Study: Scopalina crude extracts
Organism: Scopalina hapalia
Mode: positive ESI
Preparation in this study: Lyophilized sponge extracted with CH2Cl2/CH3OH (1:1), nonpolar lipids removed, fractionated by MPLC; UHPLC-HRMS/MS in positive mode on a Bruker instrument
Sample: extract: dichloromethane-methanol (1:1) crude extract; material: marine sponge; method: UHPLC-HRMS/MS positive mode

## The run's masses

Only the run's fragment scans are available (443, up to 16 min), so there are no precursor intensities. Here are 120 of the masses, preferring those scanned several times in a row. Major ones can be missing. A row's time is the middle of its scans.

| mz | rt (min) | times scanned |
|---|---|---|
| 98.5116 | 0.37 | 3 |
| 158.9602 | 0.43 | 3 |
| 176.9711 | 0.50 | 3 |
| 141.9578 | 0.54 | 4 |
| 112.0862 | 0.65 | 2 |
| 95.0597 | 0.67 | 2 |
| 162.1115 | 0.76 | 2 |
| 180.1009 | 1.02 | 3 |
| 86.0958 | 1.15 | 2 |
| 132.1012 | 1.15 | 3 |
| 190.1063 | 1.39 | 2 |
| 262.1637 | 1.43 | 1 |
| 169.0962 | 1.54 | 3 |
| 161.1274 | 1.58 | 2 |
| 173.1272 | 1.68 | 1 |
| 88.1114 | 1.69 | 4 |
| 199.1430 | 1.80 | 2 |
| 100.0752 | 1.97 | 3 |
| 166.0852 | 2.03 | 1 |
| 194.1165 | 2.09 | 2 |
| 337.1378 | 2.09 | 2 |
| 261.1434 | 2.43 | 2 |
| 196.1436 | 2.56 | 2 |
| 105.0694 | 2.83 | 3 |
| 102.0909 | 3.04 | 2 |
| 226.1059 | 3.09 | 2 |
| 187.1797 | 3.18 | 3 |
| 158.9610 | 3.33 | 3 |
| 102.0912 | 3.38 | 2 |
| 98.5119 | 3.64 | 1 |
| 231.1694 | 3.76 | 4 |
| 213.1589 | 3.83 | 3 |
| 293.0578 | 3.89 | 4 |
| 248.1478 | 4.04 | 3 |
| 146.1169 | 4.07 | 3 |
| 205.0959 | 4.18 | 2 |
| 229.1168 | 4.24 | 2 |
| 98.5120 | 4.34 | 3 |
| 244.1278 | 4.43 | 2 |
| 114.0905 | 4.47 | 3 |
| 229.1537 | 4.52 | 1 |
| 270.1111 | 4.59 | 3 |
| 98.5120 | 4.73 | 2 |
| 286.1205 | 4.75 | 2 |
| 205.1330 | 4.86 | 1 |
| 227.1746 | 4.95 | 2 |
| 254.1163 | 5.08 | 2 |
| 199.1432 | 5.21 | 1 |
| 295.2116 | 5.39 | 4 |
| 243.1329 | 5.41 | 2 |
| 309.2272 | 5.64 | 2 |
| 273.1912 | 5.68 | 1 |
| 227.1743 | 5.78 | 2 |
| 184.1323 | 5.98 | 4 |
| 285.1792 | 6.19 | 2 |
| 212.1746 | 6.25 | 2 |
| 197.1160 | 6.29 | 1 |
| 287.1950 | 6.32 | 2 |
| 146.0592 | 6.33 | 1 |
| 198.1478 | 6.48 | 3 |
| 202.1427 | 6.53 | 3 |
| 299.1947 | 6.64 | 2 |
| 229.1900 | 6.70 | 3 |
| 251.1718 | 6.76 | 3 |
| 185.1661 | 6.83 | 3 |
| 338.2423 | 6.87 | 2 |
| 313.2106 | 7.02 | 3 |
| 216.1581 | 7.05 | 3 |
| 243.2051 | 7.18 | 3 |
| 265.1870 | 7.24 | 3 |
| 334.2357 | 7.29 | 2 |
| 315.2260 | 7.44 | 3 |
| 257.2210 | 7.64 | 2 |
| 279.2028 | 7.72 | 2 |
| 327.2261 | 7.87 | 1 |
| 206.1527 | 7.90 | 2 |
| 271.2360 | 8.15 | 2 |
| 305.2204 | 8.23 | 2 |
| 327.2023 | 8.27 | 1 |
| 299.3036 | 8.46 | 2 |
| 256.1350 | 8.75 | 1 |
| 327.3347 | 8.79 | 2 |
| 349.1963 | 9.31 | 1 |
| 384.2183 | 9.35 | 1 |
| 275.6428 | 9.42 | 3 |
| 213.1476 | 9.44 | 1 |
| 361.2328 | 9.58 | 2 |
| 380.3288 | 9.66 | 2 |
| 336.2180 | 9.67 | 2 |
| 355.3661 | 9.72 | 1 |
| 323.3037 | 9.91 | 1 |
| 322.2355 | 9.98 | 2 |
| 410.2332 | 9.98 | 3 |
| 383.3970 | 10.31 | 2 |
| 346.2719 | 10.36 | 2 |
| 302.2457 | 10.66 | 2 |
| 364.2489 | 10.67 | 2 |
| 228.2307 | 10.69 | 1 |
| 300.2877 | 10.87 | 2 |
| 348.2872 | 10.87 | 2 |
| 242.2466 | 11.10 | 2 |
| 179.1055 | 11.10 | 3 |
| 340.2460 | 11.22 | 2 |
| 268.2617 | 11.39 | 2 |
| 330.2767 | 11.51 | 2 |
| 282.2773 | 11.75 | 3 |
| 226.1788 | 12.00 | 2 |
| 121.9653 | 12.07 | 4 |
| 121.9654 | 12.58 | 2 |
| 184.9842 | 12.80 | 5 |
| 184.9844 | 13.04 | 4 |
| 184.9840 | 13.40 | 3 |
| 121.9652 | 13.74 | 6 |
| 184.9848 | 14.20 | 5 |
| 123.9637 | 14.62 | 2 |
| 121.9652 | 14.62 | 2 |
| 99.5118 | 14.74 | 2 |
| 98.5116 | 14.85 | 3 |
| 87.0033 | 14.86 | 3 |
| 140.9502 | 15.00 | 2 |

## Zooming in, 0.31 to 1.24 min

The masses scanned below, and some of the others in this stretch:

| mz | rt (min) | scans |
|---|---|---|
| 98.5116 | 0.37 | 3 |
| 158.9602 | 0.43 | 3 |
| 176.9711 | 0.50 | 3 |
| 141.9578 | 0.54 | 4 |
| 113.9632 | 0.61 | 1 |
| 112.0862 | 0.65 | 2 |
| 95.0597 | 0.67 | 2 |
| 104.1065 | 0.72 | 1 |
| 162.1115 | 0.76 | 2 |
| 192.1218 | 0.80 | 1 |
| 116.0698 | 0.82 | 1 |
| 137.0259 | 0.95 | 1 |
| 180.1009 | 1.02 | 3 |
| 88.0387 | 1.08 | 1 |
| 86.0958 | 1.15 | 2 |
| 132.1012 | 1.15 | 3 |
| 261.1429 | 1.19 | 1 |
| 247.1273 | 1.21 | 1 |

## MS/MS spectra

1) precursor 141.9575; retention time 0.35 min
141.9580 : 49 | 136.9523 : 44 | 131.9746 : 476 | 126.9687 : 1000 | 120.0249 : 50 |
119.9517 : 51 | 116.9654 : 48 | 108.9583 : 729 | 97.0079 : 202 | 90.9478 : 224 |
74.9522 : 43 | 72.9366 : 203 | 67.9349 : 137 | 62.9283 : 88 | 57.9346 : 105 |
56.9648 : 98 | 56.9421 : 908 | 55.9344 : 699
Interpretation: Reads as inorganic or metal-containing ion. Estimated probability 0.80.

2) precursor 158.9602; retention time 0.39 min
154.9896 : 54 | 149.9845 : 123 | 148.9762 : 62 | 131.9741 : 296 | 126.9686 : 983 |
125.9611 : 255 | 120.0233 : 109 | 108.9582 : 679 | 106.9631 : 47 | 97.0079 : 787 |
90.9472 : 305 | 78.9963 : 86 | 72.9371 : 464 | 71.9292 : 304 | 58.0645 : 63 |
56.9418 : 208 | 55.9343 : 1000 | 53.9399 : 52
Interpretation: Reads as inorganic or metal-containing ion. Estimated probability 0.80.

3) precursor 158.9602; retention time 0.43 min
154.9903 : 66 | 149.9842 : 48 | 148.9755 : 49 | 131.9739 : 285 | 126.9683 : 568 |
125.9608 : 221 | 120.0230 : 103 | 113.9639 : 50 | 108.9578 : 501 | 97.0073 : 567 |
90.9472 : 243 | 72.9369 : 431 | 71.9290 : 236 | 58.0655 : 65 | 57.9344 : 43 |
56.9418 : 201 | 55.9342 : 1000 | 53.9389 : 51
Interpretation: Reads as inorganic or metal-containing ion. Estimated probability 0.80.

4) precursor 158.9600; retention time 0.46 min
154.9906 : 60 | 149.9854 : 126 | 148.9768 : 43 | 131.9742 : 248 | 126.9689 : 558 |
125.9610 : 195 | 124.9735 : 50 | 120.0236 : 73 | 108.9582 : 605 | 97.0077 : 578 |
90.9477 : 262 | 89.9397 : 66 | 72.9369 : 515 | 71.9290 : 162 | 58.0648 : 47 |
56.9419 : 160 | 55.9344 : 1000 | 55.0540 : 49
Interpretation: Reads as inorganic or metal-containing ion. Estimated probability 0.80.

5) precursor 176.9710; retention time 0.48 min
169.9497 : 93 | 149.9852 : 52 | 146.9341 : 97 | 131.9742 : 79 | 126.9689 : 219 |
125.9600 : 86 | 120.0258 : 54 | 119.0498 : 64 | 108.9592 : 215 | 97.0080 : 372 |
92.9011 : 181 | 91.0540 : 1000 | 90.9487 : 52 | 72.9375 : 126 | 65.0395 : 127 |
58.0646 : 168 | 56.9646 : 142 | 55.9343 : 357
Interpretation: No confident formula. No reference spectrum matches.

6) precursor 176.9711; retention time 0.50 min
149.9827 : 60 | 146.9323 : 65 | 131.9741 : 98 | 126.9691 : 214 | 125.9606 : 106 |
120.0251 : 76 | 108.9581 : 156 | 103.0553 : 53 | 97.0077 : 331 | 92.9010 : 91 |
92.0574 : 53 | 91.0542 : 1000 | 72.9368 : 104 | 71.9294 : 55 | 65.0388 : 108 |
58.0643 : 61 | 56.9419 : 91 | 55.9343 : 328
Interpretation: No confident formula. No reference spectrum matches.

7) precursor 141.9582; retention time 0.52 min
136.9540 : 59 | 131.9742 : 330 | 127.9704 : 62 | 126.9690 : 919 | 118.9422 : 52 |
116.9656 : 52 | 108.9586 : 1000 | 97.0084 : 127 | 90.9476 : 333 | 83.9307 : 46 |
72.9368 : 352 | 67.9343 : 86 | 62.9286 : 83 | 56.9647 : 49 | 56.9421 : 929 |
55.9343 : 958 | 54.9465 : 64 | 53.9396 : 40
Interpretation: Reads as inorganic or metal-containing ion. Estimated probability 0.80.

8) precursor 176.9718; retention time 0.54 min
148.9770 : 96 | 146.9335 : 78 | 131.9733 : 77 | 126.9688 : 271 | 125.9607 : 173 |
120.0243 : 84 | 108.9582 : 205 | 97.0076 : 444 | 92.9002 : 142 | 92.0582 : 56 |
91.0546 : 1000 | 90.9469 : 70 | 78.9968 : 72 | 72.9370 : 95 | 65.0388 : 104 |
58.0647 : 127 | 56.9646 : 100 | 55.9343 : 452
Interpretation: Precursor loses HPO3 to 97.0076. No confident formula. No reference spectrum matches.

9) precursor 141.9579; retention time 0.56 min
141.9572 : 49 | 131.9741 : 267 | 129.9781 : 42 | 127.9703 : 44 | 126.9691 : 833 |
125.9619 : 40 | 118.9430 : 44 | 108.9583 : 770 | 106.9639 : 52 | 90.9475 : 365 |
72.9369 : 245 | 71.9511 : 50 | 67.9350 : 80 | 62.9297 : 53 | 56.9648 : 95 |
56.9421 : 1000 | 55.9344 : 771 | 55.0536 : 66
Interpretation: Reads as inorganic or metal-containing ion. Estimated probability 0.80.

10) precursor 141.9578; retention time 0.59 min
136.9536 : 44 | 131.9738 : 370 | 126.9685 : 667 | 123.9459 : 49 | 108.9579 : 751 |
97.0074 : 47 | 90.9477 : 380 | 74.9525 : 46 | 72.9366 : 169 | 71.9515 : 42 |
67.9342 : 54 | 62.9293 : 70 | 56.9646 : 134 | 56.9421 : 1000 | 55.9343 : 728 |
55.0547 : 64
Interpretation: Reads as inorganic or metal-containing ion. Estimated probability 0.80.

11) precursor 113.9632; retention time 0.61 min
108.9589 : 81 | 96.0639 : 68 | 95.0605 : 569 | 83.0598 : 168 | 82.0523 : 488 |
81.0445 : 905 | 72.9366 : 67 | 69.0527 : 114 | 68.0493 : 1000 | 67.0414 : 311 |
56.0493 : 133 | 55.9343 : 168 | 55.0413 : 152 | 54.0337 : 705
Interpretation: No confident formula. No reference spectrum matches.

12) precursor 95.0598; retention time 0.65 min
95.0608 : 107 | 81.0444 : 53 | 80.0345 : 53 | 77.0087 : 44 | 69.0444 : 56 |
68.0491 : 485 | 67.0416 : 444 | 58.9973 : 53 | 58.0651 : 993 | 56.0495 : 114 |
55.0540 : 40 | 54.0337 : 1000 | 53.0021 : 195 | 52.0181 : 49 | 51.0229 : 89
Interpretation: Best ion formula, uncertain: C5H7N2+. Estimated probability 0.90.
Annotated peaks:
- 51.0229 C4H3+ (loss of CH4N2)
- 52.0181 C3H2N+ (loss of C2H5N)
- 54.0337 C3H4N+ (loss of C2H3N)
- 55.0540 C4H7+ (loss of CN2)
- 56.0495 C3H6N+ (loss of C2HN)
- 68.0491 C4H6N+ (loss of HCN)
- 81.0444 C4H5N2+ (loss of CH2)

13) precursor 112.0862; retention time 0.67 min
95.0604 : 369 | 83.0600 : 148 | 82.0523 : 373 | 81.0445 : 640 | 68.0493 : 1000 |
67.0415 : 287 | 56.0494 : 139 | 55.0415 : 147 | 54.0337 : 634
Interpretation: [M+H]+, C5H9N3, NCCc1c[nH]cn1, Histamine [level 2] Regioisomers cannot be ruled out by MS2. (Organic nitrogen compounds > Organonitrogen compounds).
Annotated peaks:
- 54.0337 C3H4N+ (loss of C2H6N2)
- 56.0494 C3H6N+ (loss of C2H4N2)
- 68.0493 C4H6N+ (loss of CH4N2)
- 81.0445 C4H5N2+ (loss of CH5N)
- 83.0600 C4H7N2+ (loss of CH3N)
- 95.0604 C5H7N2+ (loss of NH3)

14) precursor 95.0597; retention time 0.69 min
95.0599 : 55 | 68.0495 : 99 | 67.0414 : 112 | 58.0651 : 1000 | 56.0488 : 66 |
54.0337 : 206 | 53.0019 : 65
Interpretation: Comes out with scan 13, and the two masses fit one molecule, C5H9N3, as [M+H]+ there and [M+H-NH3]+ here. So this ion is probably C5H7N2+.

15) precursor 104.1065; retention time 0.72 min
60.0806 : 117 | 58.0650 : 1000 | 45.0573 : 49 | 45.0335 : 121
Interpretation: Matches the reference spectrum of Choline. Formula C5H14NO, ion [M]+, structure C[N+](C)(C)CCO. (Organonitrogen compounds).
Annotated peaks:
- 45.0335 C2H5O+ (loss of C3H9N)
- 58.0650 C3H8N+ dimethyliminium
- 60.0806 C3H10N+ protonated trimethylamine

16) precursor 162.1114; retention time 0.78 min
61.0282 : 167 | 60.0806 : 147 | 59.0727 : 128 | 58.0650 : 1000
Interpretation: Composition C7H16NO3+; not identified further. Estimated probability 1.00.
Annotated peaks:
- 58.0650 C3H8N+
- 60.0806 C3H10N+
- 61.0282 C2H5O2+

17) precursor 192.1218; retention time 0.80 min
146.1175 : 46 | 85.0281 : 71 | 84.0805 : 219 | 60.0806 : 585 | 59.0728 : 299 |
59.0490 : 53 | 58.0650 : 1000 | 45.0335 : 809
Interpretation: Composition C8H18NO4+; not identified further. Estimated probability 1.00.
Annotated peaks:
- 45.0335 C2H5O+
- 58.0650 C3H8N+
- 59.0490 C3H7O+
- 60.0806 C3H10N+
- 84.0805 C5H10N+
- 85.0281 C4H5O2+
- 146.1175 C7H16NO2+ (loss of CH2O2)

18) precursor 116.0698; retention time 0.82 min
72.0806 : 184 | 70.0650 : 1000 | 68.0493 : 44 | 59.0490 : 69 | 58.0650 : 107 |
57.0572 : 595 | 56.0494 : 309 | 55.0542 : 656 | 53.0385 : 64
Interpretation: Ion C5H10NO2+, likely [M+H]+ of C5H9NO2; structure open. Estimated probability 0.98. Class: Carboxylic acids and derivatives.
Ranked candidates for C5H9NO2 [M+H]+:
- 3-amino-4,4-dimethyloxetan-2-one, CC1(C)OC(=O)C1N, p=0.48
- none of these, p=0.52
Annotated peaks:
- 53.0385 C4H5+ (loss of CH5NO2)
- 55.0542 C4H7+ (loss of CH3NO2)
- 56.0494 C3H6N+ (loss of C2H4O2)
- 58.0650 C3H8N+ (loss of C2H2O2)
- 59.0490 C3H7O+ (loss of C2H3NO)
- 68.0493 C4H6N+ (loss of CH4O2)
- 70.0650 C4H8N+ (loss of CH2O2)
- 72.0806 C4H10N+ (loss of CO2)

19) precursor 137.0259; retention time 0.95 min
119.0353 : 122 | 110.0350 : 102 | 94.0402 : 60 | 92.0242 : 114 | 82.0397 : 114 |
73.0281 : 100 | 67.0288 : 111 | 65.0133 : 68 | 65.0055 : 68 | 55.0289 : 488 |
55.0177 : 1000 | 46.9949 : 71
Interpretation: [M+H]+ of C4H8O3S; best candidate, uncertain: 3-methylsulfinylpropanoic acid, C[S+]([O-])CCC(=O)O. Much of the strong signal is not assigned to this ion.

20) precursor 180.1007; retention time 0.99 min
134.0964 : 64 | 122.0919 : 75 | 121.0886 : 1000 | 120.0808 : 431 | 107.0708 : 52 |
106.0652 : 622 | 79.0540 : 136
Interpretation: Ion C10H14NO2+, likely [M+H]+ of C10H13NO2; structure open. Estimated probability 0.77. Class: Pyridines and derivatives.
Annotated peaks:
- 79.0540 C6H7+
- 106.0652 C7H8N+ (loss of C3H6O2)
- 120.0808 C8H10N+ (loss of C2H4O2)
- 121.0886 C8H11N+•
- 134.0964 C9H12N+ (loss of CH2O2)

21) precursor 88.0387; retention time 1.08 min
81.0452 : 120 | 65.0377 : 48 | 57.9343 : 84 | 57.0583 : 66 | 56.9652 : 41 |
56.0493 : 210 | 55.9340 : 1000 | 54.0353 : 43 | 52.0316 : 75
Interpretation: Best ion formula, uncertain: C3H6NO2+. Much of the strong signal is not assigned to this ion.

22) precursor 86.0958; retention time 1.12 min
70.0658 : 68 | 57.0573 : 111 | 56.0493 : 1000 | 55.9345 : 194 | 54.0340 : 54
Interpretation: Best ion formula, uncertain: C5H12N+. Possibly formed in the source. Estimated probability 0.52.
Annotated peaks:
- 56.0493 C3H6N+ (loss of C2H6)
- 70.0658 C4H8N+ (loss of CH4)

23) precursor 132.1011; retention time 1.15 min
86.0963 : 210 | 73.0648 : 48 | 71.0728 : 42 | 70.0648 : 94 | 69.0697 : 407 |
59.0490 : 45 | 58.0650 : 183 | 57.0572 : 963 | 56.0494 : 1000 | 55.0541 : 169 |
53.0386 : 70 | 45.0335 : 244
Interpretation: Tentative: Isoleucine (C6H13NO2, [M+H]+), CCC(C)C(N)C(=O)O, or a close isomer. (Organic acids and derivatives / Carboxylic acids and derivatives).
Annotated peaks:
- 45.0335 C2H5O+ (loss of C4H9NO)
- 53.0386 C4H5+
- 55.0541 C4H7+ (loss of C2H7NO2)
- 56.0494 C3H6N+ (loss of C3H8O2)
- 58.0650 C3H8N+ (loss of C3H6O2)
- 59.0490 C3H7O+ (loss of C3H7NO)
- 69.0697 C5H9+ (loss of CH5NO2)
- 70.0648 C4H8N+ (loss of C2H6O2)
- 73.0648 C4H9O+ (loss of C2H5NO)
- 86.0963 C5H12N+ (loss of CH2O2)

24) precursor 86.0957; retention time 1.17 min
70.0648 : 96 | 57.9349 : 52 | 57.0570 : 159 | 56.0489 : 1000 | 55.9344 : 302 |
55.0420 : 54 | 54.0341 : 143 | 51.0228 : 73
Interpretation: Best ion formula, uncertain: C5H12N+. Possibly formed in the source. Estimated probability 0.52.
Annotated peaks:
- 56.0489 C3H6N+ (loss of C2H6)
- 70.0648 C4H8N+ (loss of CH4)

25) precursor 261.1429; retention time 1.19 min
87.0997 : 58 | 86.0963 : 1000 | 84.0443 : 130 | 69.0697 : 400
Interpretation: [M+H]+ of C11H20N2O5; a weak lead is Leu-Glu, CC(C)CC(N)C(=O)NC(CCC(=O)O)C(=O)O or something close to it. Estimated probability 0.56. Class: Carboxylic acids and derivatives.
Annotated peaks:
- 69.0697 C5H9+
- 84.0443 C4H6NO+
- 86.0963 C5H12N+

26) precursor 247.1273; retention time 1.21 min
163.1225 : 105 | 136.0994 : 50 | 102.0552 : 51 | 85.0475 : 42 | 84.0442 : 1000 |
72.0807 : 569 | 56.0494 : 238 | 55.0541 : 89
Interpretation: Level 3: related to the [M+H]+ ion of Gamma-Glutamylalanine, CC(NC(=O)CCC(N)C(=O)O)C(=O)O, with +C2H4 (+28.0313 Da). Ion C10H19N2O5+, neutral C10H18N2O5. The link is tentative.
Annotated peaks:
- 56.0494 C3H6N+
- 72.0807 C4H10N+
- 84.0442 C4H6NO+
- 102.0552 C4H8NO2+

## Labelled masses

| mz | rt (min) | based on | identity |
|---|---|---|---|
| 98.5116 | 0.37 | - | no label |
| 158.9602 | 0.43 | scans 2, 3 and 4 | probably an inorganic or metal-containing ion |
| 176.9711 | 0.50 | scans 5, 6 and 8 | no label |
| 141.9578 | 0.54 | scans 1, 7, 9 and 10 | probably an inorganic or metal-containing ion |
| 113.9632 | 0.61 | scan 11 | no label |
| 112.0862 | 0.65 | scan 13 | putatively Histamine, C5H9N3 [M+H]+ |
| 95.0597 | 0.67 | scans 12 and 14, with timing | probably [M+H-NH3]+ of the molecule that gives 112.0862 (putatively Histamine) |
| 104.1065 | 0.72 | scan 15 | putatively Choline, C5H14NO [M]+ |
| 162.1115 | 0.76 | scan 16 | C7H16NO3+ |
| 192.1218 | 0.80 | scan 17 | C8H18NO4+ |
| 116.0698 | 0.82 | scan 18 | probably C5H9NO2 [M+H]+ |
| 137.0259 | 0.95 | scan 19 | tentatively 3-methylsulfinylpropanoic acid, C4H8O3S [M+H]+ (the spectrum may be mixed) |
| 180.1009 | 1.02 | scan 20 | probably C10H13NO2 [M+H]+ |
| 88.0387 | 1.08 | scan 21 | tentatively C3H6NO2+ (the spectrum may be mixed) |
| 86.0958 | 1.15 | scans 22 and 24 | tentatively C5H12N+ |
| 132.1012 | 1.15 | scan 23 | tentatively Isoleucine or an isomer, C6H13NO2 [M+H]+ |
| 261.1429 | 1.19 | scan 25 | tentatively Leu-Glu or an isomer, C11H20N2O5 [M+H]+ |
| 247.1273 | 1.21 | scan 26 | probably C10H18N2O5 [M+H]+ |

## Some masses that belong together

- At 0.65 min, 2 masses probably come from one molecule, putatively Histamine (C5H9N3): 112.0862 [M+H]+ and 95.0597 [M+H-NH3]+.